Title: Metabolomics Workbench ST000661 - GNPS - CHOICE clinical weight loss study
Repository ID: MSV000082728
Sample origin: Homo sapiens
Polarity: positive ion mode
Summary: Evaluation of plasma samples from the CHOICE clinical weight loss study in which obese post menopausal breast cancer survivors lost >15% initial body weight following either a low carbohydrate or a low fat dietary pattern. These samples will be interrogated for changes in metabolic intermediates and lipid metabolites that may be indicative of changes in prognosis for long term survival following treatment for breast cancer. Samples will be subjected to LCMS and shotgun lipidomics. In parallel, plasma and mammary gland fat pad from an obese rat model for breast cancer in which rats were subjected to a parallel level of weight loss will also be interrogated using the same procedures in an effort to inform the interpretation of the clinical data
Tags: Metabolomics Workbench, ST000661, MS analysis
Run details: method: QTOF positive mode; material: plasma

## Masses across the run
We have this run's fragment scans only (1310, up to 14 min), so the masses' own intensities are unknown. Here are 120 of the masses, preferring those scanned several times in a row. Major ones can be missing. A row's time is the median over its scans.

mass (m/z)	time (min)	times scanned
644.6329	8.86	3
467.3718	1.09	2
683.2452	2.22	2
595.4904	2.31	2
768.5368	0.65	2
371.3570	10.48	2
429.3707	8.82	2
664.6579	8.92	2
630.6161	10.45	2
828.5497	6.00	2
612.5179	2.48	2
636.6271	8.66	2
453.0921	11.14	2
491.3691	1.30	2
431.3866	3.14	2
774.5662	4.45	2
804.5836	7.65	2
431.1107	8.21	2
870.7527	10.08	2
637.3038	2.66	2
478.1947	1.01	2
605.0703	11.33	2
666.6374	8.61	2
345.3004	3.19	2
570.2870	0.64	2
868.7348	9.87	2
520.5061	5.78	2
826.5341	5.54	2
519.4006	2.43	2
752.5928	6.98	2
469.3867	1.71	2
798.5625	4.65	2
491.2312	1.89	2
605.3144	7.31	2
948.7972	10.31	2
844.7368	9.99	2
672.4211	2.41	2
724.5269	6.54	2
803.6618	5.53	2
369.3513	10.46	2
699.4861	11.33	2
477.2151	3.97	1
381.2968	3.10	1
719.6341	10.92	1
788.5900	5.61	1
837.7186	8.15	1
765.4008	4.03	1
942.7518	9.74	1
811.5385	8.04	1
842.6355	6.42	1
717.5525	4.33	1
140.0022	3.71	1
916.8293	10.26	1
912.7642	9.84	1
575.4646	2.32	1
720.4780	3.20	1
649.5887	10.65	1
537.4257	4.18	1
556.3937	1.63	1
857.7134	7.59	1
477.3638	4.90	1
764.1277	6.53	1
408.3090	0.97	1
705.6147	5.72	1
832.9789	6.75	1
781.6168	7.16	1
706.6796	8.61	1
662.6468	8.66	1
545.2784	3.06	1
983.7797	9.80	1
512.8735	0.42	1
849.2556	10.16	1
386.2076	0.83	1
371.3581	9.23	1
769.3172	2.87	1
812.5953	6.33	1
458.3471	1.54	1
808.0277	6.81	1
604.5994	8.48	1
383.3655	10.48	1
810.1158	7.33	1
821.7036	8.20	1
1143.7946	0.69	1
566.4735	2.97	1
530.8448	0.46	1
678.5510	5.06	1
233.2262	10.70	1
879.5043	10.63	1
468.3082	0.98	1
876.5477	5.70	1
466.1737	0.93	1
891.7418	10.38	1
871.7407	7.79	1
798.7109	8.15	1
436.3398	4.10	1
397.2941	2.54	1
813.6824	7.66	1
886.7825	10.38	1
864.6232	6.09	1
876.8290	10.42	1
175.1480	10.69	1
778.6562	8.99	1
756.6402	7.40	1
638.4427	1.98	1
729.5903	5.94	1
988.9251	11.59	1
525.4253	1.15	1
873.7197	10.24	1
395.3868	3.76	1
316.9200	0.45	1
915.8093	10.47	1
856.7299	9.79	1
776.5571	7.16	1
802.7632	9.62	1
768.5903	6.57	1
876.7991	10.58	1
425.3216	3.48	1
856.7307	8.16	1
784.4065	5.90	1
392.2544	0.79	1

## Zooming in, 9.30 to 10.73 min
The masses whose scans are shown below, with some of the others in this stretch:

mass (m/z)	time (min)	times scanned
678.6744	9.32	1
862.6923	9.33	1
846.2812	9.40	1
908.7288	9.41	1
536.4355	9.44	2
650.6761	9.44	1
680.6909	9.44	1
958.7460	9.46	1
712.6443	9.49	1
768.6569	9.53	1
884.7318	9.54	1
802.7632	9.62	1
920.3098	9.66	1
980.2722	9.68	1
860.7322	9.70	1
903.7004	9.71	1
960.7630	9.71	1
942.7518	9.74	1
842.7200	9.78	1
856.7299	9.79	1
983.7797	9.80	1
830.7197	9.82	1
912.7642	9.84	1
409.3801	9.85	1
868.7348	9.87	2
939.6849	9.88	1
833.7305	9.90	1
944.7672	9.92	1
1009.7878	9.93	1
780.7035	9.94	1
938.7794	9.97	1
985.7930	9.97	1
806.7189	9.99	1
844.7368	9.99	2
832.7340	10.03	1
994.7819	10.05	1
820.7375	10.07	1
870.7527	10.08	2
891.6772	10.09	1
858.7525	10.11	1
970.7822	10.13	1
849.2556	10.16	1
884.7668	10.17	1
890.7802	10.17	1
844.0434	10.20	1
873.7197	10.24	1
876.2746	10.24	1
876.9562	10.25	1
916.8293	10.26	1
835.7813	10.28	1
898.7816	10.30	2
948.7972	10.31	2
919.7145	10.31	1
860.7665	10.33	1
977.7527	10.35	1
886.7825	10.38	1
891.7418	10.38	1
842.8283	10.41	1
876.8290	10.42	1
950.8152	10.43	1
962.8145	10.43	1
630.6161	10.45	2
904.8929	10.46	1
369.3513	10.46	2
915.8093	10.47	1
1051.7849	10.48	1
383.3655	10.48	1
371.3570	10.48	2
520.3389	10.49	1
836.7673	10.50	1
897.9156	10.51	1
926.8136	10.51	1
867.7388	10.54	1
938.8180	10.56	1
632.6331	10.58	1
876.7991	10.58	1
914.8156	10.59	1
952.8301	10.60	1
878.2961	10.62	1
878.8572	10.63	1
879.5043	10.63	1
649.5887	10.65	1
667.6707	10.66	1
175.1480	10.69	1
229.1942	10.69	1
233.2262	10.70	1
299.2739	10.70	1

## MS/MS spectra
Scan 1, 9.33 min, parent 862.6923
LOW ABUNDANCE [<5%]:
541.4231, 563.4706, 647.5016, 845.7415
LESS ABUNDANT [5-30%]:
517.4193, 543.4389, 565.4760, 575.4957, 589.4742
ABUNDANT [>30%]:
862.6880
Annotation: Formula only (level 4): ion C55H92NO6+; adduct uncertain.
Peaks:
- 647.5016 C43H67O4+
- 862.6880 C55H92NO6+ (precursor)

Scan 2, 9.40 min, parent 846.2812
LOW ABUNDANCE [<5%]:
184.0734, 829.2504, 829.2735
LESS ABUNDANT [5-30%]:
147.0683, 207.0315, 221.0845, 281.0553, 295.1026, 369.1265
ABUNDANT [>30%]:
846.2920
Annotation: Likely siloxane background ion.

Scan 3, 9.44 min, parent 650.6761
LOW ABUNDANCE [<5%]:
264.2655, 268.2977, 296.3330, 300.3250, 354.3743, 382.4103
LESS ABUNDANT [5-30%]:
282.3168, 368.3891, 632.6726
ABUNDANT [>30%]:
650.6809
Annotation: Likely formula C43H87NO2 ([M+H]+, ion C43H88NO2+). Likely class: Sphingolipids.
Possible structures for C43H87NO2 [M+H]+ (probability):
- 8% CCCCCCCCCCCCCCCCCCCCCCCC(=O)NC(CC)C(O)CCCCCCCCCCCCCCC (in silico)
- 7% CCCCCCCCCCCCCCCCCCCCCCCC(=O)NC(C)C(O)CCCCCCCCCCCCCCCC (in silico)
- 85% other
Peaks:
- 282.3168 C19H40N+
- 296.3330 C20H42N+
- 354.3743 C23H48NO+
- 368.3891 C24H50NO+
- 632.6726 C43H86NO+ (loss of H2O)
- 650.6809 C43H88NO2+ (precursor)

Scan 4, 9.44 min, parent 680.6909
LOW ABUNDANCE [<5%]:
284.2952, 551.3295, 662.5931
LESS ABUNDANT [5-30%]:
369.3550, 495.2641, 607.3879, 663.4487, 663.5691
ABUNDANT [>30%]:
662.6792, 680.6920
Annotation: Likely formula C44H89NO3 ([M+H]+, ion C44H90NO3+).

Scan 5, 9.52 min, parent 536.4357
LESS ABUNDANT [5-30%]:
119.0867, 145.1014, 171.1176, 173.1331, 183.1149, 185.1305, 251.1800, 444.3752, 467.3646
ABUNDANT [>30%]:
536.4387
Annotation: By mass alone: 173.1331 C13H17+, 171.1176 C13H15+, 145.1014 C11H13+. Formula: undetermined. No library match.

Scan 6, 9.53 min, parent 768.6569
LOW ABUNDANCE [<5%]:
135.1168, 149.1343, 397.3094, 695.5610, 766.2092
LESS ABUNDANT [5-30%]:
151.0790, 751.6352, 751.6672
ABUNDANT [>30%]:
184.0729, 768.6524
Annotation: Losses from the precursor: NH3 to 751.6352. By mass alone: 135.1168 C10H15+. Formula: undetermined. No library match.

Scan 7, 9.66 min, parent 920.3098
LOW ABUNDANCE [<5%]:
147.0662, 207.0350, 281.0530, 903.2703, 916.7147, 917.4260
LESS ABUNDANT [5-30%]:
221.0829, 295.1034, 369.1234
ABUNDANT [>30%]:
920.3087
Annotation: Likely siloxane background ion.

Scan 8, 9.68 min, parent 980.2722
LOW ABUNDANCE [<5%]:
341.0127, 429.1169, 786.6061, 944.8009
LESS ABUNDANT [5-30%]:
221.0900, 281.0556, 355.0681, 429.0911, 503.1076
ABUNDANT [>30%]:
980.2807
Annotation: Likely siloxane background ion.

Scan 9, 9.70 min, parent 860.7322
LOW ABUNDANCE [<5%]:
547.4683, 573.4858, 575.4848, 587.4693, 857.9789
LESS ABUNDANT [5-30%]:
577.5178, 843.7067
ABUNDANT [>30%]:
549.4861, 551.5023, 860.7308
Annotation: Likely formula C53H94O7 ([M+NH4]+, ion C53H98NO7+).
Peaks:
- 549.4861 C35H65O4+
- 551.5023 C35H67O4+
- 577.5178 C37H69O4+
- 587.4693 C37H63O5+
- 843.7067 C53H95O7+ (loss of NH3)
- 860.7308 C53H98NO7+ (precursor)

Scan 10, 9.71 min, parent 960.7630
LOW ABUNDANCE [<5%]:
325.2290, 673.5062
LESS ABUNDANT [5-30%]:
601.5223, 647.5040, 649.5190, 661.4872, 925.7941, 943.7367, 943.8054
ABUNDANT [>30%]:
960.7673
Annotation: Ion formula probably C61H102NO7+. This ion alone may not settle the call.
Peaks:
- 647.5040 C43H67O4+
- 649.5190 C43H69O4+
- 661.4872 C43H65O5+
- 673.5062 C41H69O7+
- 943.7367 C61H99O7+ (loss of NH3)
- 960.7673 C61H102NO7+ (precursor)

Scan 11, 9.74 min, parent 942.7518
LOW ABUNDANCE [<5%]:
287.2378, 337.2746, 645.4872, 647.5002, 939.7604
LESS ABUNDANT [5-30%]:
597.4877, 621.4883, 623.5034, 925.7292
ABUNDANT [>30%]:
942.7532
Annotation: Lipid: TG 58:11 (C61H96O6, [M+NH4]+).
Peaks:
- 287.2378 C20H31O+
- 337.2746 C21H37O3+
- 597.4877 C39H65O4+
- 621.4883 C41H65O4+
- 623.5034 C41H67O4+
- 645.4872 C43H65O4+
- 925.7292 C61H97O6+ (loss of NH3)
- 942.7532 C61H100NO6+ (precursor)

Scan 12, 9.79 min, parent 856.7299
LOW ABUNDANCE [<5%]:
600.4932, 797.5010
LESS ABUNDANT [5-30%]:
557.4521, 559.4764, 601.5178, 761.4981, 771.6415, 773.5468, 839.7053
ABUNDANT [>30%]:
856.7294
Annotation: Ion formula probably C54H96NO6+. What was isolated is the M+2 isotope of that ion.

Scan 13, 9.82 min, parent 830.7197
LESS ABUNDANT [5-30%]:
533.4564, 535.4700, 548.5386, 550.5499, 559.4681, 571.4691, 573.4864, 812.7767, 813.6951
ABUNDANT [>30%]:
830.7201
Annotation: Ion formula C52H96NO6+; adduct and structure open. Likely class: Glycerolipids.
Peaks:
- 533.4564 C34H61O4+
- 548.5386 C36H70NO2+
- 550.5499 C40H70+•
- 573.4864 C37H65O4+
- 813.6951 C52H93O6+ (loss of NH3)
- 830.7201 C52H96NO6+ (precursor)

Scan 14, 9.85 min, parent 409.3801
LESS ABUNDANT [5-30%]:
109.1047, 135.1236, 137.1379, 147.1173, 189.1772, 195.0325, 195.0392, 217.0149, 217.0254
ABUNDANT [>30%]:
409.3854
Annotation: By mass alone: 147.1173 C11H15+. Formula: undetermined. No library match.

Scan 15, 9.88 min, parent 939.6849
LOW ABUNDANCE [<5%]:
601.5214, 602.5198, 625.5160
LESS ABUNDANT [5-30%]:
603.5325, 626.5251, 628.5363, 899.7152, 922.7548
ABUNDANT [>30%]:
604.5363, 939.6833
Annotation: Ion formula probably C59H96KO6+.
Peaks:
- 601.5214 C39H69O4+
- 602.5198 C41H71K+•
- 604.5363 C41H73K+•
- 625.5160 C36H74KO5+
- 626.5251 C41H70O4+•
- 628.5363 C43H73K+•
- 899.7152 C59H95O6+ (loss of HK)
- 939.6833 C59H96KO6+ (precursor)

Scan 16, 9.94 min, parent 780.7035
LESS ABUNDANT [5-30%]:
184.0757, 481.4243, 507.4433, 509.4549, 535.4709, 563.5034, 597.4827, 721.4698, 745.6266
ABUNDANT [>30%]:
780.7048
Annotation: The ion is best explained as C48H94NO6+.
Peaks:
- 184.0757 C12H10NO+
- 481.4243 C30H57O4+
- 507.4433 C32H59O4+
- 509.4549 C32H61O4+
- 535.4709 C34H63O4+
- 563.5034 C36H67O4+
- 780.7048 C48H94NO6+ (precursor)

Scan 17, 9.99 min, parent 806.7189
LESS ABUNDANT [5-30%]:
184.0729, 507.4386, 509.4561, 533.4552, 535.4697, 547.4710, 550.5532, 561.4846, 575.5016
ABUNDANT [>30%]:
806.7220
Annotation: Precursor ion composition C50H96NO6+; no structure assigned.
Peaks:
- 509.4561 C32H61O4+
- 533.4552 C34H61O4+
- 547.4710 C35H63O4+
- 575.5016 C37H67O4+
- 806.7220 C50H96NO6+ (precursor)

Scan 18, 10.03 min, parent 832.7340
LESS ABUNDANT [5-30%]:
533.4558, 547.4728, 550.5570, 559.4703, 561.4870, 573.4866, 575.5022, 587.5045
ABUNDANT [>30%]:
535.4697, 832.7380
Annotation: Ion formula C52H98NO6+; adduct and structure open. Likely class: Glycerolipids.
Peaks:
- 533.4558 C34H61O4+
- 547.4728 C35H63O4+
- 550.5570 C36H72NO2+
- 559.4703 C36H63O4+
- 561.4870 C36H65O4+
- 573.4866 C37H65O4+
- 575.5022 C37H67O4+
- 587.5045 C38H67O4+
- 832.7380 C52H98NO6+ (precursor)

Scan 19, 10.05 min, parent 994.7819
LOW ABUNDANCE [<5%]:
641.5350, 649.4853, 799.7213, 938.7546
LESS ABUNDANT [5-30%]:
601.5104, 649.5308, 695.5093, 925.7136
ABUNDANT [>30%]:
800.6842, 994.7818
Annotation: Ion formula probably C65H104NO6+.
Peaks:
- 601.5104 C38H67NO4+•
- 649.4853 C42H65O5+
- 649.5308 C39H71NO6+•
- 800.6842 C58H88O+•
- 925.7136 C60H95NO6+•
- 994.7818 C65H104NO6+ (precursor)

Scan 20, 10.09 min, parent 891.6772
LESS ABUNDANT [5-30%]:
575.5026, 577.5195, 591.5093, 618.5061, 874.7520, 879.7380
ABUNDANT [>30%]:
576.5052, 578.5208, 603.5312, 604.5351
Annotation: Ion formula probably C55H96KO6+.
Peaks:
- 575.5026 C37H67O4+
- 576.5052 C39H69K+•
- 577.5195 C37H69O4+
- 578.5208 C39H71K+•
- 604.5351 C41H73K+•

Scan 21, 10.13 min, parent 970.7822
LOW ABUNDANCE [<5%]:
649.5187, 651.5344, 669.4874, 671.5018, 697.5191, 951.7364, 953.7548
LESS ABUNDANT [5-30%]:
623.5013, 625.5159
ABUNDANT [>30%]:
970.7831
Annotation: triacylglycerol; TG 60:11; C63H100O6; [M+NH4]+. Only the total of carbons and double bonds is known.
Peaks:
- 623.5013 C41H67O4+
- 649.5187 C43H69O4+
- 651.5344 C43H71O4+
- 669.4874 C45H65O4+
- 671.5018 C45H67O4+
- 697.5191 C47H69O4+
- 970.7831 C63H104NO6+ (precursor)

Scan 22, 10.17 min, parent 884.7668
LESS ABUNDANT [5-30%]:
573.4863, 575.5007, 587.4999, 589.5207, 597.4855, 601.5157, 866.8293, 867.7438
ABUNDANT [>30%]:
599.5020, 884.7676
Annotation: triacylglycerol; TG 53:5; C56H98O6; [M+NH4]+.
Peaks:
- 573.4863 C37H65O4+
- 589.5207 C38H69O4+
- 599.5020 C39H67O4+
- 867.7438 C56H99O6+ (loss of NH3)
- 884.7676 C56H102NO6+ (precursor)

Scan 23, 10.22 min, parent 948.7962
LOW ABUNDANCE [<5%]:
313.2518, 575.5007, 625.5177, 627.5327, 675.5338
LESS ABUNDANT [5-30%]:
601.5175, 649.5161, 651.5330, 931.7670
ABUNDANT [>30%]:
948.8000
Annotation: Ion formula C61H106NO6+; adduct and structure open. Likely class: Glycerolipids.
Peaks:
- 313.2518 C22H33O+
- 601.5175 C39H69O4+
- 625.5177 C41H69O4+
- 627.5327 C41H71O4+
- 651.5330 C43H71O4+
- 675.5338 C45H71O4+
- 948.8000 C61H106NO6+ (precursor)

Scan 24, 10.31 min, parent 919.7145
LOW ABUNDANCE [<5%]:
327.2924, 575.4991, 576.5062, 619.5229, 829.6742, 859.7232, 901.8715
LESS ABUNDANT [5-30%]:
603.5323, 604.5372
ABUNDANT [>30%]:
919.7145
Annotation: Ion formula probably C57H100KO6+. This ion alone may not settle the call.

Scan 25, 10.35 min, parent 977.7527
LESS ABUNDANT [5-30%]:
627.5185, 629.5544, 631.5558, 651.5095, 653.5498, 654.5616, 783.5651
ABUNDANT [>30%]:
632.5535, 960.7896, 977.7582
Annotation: Ion formula probably C63H102NaO6+. This ion alone may not settle the call.

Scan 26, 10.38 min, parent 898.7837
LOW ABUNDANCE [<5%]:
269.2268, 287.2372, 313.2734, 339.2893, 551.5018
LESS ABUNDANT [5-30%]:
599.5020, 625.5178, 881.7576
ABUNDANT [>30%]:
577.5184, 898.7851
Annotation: [M+NH4]+ of TG 54:5, C57H100O6 (rule-based lipid annotation).
Peaks:
- 269.2268 C20H29+
- 287.2372 C20H31O+
- 313.2734 C19H37O3+
- 339.2893 C21H39O3+
- 551.5018 C35H67O4+
- 577.5184 C37H69O4+
- 599.5020 C39H67O4+
- 625.5178 C41H69O4+
- 881.7576 C57H101O6+ (loss of NH3)
- 898.7851 C57H104NO6+ (precursor)

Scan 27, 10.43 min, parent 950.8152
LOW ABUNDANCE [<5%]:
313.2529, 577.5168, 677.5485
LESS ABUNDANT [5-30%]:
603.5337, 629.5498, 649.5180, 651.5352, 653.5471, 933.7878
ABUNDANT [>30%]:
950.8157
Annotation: triacylglycerol; TG 58:7; C61H104O6; [M+NH4]+.
Peaks:
- 313.2529 C22H33O+
- 603.5337 C39H71O4+
- 629.5498 C41H73O4+
- 649.5180 C43H69O4+
- 651.5352 C43H71O4+
- 677.5485 C45H73O4+
- 933.7878 C61H105O6+ (loss of NH3)
- 950.8157 C61H108NO6+ (precursor)

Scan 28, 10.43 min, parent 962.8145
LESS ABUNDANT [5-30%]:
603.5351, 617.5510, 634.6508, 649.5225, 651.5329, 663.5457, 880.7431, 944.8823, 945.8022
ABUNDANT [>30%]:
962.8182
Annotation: Ion formula C62H108NO6+; adduct and structure open. Likely class: Glycerolipids.
Peaks:
- 603.5351 C39H71O4+
- 617.5510 C40H73O4+
- 634.6508 C42H84NO2+
- 649.5225 C43H69O4+
- 651.5329 C43H71O4+
- 663.5457 C40H73NO6+•
- 880.7431 C56H98NO6+ (loss of C6H10)
- 962.8182 C62H108NO6+ (precursor)

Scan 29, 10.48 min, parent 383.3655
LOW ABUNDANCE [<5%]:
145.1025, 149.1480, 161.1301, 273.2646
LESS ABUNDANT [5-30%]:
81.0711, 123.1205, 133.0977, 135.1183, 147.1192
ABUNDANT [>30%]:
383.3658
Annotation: Ion formula probably C28H47+. This scan alone may not settle the call.

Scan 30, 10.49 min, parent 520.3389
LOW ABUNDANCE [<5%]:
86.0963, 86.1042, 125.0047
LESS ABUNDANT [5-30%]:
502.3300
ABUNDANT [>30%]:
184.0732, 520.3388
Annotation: Likely formula C26H50NO7P ([M+H]+, ion C26H51NO7P+). Likely class: Glycerophospholipids.
Peaks:
- 184.0732 C5H15NO4P+
- 502.3300 C26H49NO6P+ (loss of H2O)
- 520.3388 C26H51NO7P+ (precursor)

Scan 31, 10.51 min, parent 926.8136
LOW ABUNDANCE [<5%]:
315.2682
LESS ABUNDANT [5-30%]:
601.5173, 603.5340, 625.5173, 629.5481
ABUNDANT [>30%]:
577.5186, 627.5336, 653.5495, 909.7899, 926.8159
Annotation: Lipid: TG 56:5 (C59H104O6, [M+NH4]+). Sum composition; the individual chains are not resolved.
Peaks:
- 315.2682 C22H35O+
- 577.5186 C37H69O4+
- 601.5173 C39H69O4+
- 603.5340 C39H71O4+
- 625.5173 C41H69O4+
- 627.5336 C41H71O4+
- 653.5495 C43H73O4+
- 909.7899 C59H105O6+ (loss of NH3)
- 926.8159 C59H108NO6+ (precursor)

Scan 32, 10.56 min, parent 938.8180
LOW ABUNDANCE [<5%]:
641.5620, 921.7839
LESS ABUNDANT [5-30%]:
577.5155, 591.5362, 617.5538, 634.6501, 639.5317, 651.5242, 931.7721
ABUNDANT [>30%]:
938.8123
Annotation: The ion is best explained as C60H108NO6+.
Peaks:
- 591.5362 C38H71O4+
- 634.6501 C42H84NO2+
- 651.5242 C42H69NO4+•
- 938.8123 C60H108NO6+ (precursor)

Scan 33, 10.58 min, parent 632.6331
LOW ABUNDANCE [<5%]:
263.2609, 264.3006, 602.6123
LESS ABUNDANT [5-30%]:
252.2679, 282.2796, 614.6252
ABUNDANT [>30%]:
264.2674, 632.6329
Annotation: ceramide; Cer 18:1;O2/24:0; C42H83NO3; [M+H-H2O]+. Double-bond positions are not determined.
Peaks:
- 252.2679 C17H34N+
- 282.2796 C18H36NO+
- 614.6252 C42H80NO+ (loss of H2O)
- 632.6329 C42H82NO2+ (precursor)

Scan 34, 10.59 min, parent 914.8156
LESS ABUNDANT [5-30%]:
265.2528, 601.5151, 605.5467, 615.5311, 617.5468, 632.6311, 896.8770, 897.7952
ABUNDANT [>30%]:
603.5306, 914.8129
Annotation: triacylglycerol; TG 55:4; C58H104O6; [M+NH4]+.
Peaks:
- 265.2528 C18H33O+
- 897.7952 C58H105O6+ (loss of NH3)
- 914.8129 C58H108NO6+ (precursor)

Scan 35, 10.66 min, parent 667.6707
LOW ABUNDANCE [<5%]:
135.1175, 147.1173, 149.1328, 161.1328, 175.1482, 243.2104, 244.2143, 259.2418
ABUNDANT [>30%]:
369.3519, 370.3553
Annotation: Candidate ion formulas, none certain: C42H87N2O3+, score 0.27. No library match.

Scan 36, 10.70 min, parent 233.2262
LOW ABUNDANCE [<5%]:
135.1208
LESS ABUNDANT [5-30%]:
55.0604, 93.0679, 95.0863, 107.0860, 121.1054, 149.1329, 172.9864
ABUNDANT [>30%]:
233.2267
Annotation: Ion formula C17H29+; adduct and structure open.
Peaks:
- 95.0863 C7H11+
- 107.0860 C8H11+
- 149.1329 C11H17+ (loss of C6H12)
- 233.2267 C17H29+ (precursor)

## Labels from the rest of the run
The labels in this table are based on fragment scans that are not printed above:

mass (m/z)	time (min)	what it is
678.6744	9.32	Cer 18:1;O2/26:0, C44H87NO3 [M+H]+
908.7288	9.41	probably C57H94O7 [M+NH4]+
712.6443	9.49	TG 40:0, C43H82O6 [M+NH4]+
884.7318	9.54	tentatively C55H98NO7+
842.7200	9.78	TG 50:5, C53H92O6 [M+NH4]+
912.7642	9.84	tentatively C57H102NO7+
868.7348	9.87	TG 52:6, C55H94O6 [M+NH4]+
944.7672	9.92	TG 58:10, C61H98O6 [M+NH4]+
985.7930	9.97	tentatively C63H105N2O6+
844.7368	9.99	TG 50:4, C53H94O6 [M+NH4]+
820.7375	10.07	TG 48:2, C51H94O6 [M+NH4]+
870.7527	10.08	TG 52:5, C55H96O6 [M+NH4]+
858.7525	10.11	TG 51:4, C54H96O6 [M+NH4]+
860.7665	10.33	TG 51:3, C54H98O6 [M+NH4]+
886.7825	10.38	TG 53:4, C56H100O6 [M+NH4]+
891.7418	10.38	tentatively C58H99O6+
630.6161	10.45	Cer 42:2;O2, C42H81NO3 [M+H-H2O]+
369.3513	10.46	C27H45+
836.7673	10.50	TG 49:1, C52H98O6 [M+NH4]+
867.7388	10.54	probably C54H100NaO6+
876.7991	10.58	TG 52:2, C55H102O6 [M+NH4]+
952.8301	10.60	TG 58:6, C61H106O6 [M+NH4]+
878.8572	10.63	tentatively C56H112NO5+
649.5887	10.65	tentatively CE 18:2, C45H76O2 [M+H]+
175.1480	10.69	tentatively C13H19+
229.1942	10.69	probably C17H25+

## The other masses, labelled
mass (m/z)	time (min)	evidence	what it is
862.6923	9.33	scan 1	C55H92NO6+
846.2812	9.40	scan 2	probably a siloxane background ion
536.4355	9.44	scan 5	unassigned
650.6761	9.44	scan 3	probably C43H87NO2 [M+H]+
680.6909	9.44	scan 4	probably C44H89NO3 [M+H]+
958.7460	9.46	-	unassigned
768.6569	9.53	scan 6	unassigned
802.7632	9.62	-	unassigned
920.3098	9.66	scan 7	probably a siloxane background ion
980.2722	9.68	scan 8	probably a siloxane background ion
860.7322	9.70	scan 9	probably C53H94O7 [M+NH4]+
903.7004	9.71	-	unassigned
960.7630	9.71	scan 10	tentatively C61H102NO7+
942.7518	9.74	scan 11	TG 58:11, C61H96O6 [M+NH4]+
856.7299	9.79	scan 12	perhaps an isotope peak of C54H96NO6+
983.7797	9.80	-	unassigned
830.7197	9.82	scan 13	C52H96NO6+
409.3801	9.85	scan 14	unassigned
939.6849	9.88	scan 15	tentatively C59H96KO6+
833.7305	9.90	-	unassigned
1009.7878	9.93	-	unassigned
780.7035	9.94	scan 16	C48H94NO6+
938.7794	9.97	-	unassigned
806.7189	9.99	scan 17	C50H96NO6+
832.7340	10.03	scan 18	C52H98NO6+
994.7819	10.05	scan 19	tentatively C65H104NO6+
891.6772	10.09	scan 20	tentatively C55H96KO6+
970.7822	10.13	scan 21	TG 60:11, C63H100O6 [M+NH4]+
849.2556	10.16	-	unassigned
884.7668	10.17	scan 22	TG 53:5, C56H98O6 [M+NH4]+
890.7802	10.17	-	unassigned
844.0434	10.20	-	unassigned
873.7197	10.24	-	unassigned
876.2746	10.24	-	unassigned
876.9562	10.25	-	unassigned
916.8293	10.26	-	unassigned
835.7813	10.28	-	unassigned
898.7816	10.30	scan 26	TG 54:5, C57H100O6 [M+NH4]+
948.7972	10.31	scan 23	C61H106NO6+
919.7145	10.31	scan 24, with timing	probably [M+K]+ of the molecule that gives 898.7816 (TG 54:5)
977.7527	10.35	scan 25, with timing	tentatively C63H102NaO6+, though it may just be [M+2Na-H]+ of the molecule that gives 950.8152 (TG 58:7)
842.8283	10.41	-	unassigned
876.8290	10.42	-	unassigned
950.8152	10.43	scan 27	TG 58:7, C61H104O6 [M+NH4]+
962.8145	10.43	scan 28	C62H108NO6+
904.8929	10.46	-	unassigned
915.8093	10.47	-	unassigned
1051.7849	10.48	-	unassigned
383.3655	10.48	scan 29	tentatively C28H47+
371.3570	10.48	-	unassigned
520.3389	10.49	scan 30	probably C26H50NO7P [M+H]+
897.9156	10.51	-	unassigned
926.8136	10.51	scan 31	TG 56:5, C59H104O6 [M+NH4]+
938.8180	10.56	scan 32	C60H108NO6+
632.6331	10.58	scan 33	Cer 18:1;O2/24:0, C42H83NO3 [M+H-H2O]+
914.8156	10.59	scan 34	TG 55:4, C58H104O6 [M+NH4]+
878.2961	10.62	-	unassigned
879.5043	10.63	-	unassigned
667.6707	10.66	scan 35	unassigned
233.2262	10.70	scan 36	C17H29+
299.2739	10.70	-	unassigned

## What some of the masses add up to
- At 10.30 min, 2 masses probably come from one molecule, TG 54:5 (C57H100O6): 898.7816 [M+NH4]+ and 919.7145 [M+K]+.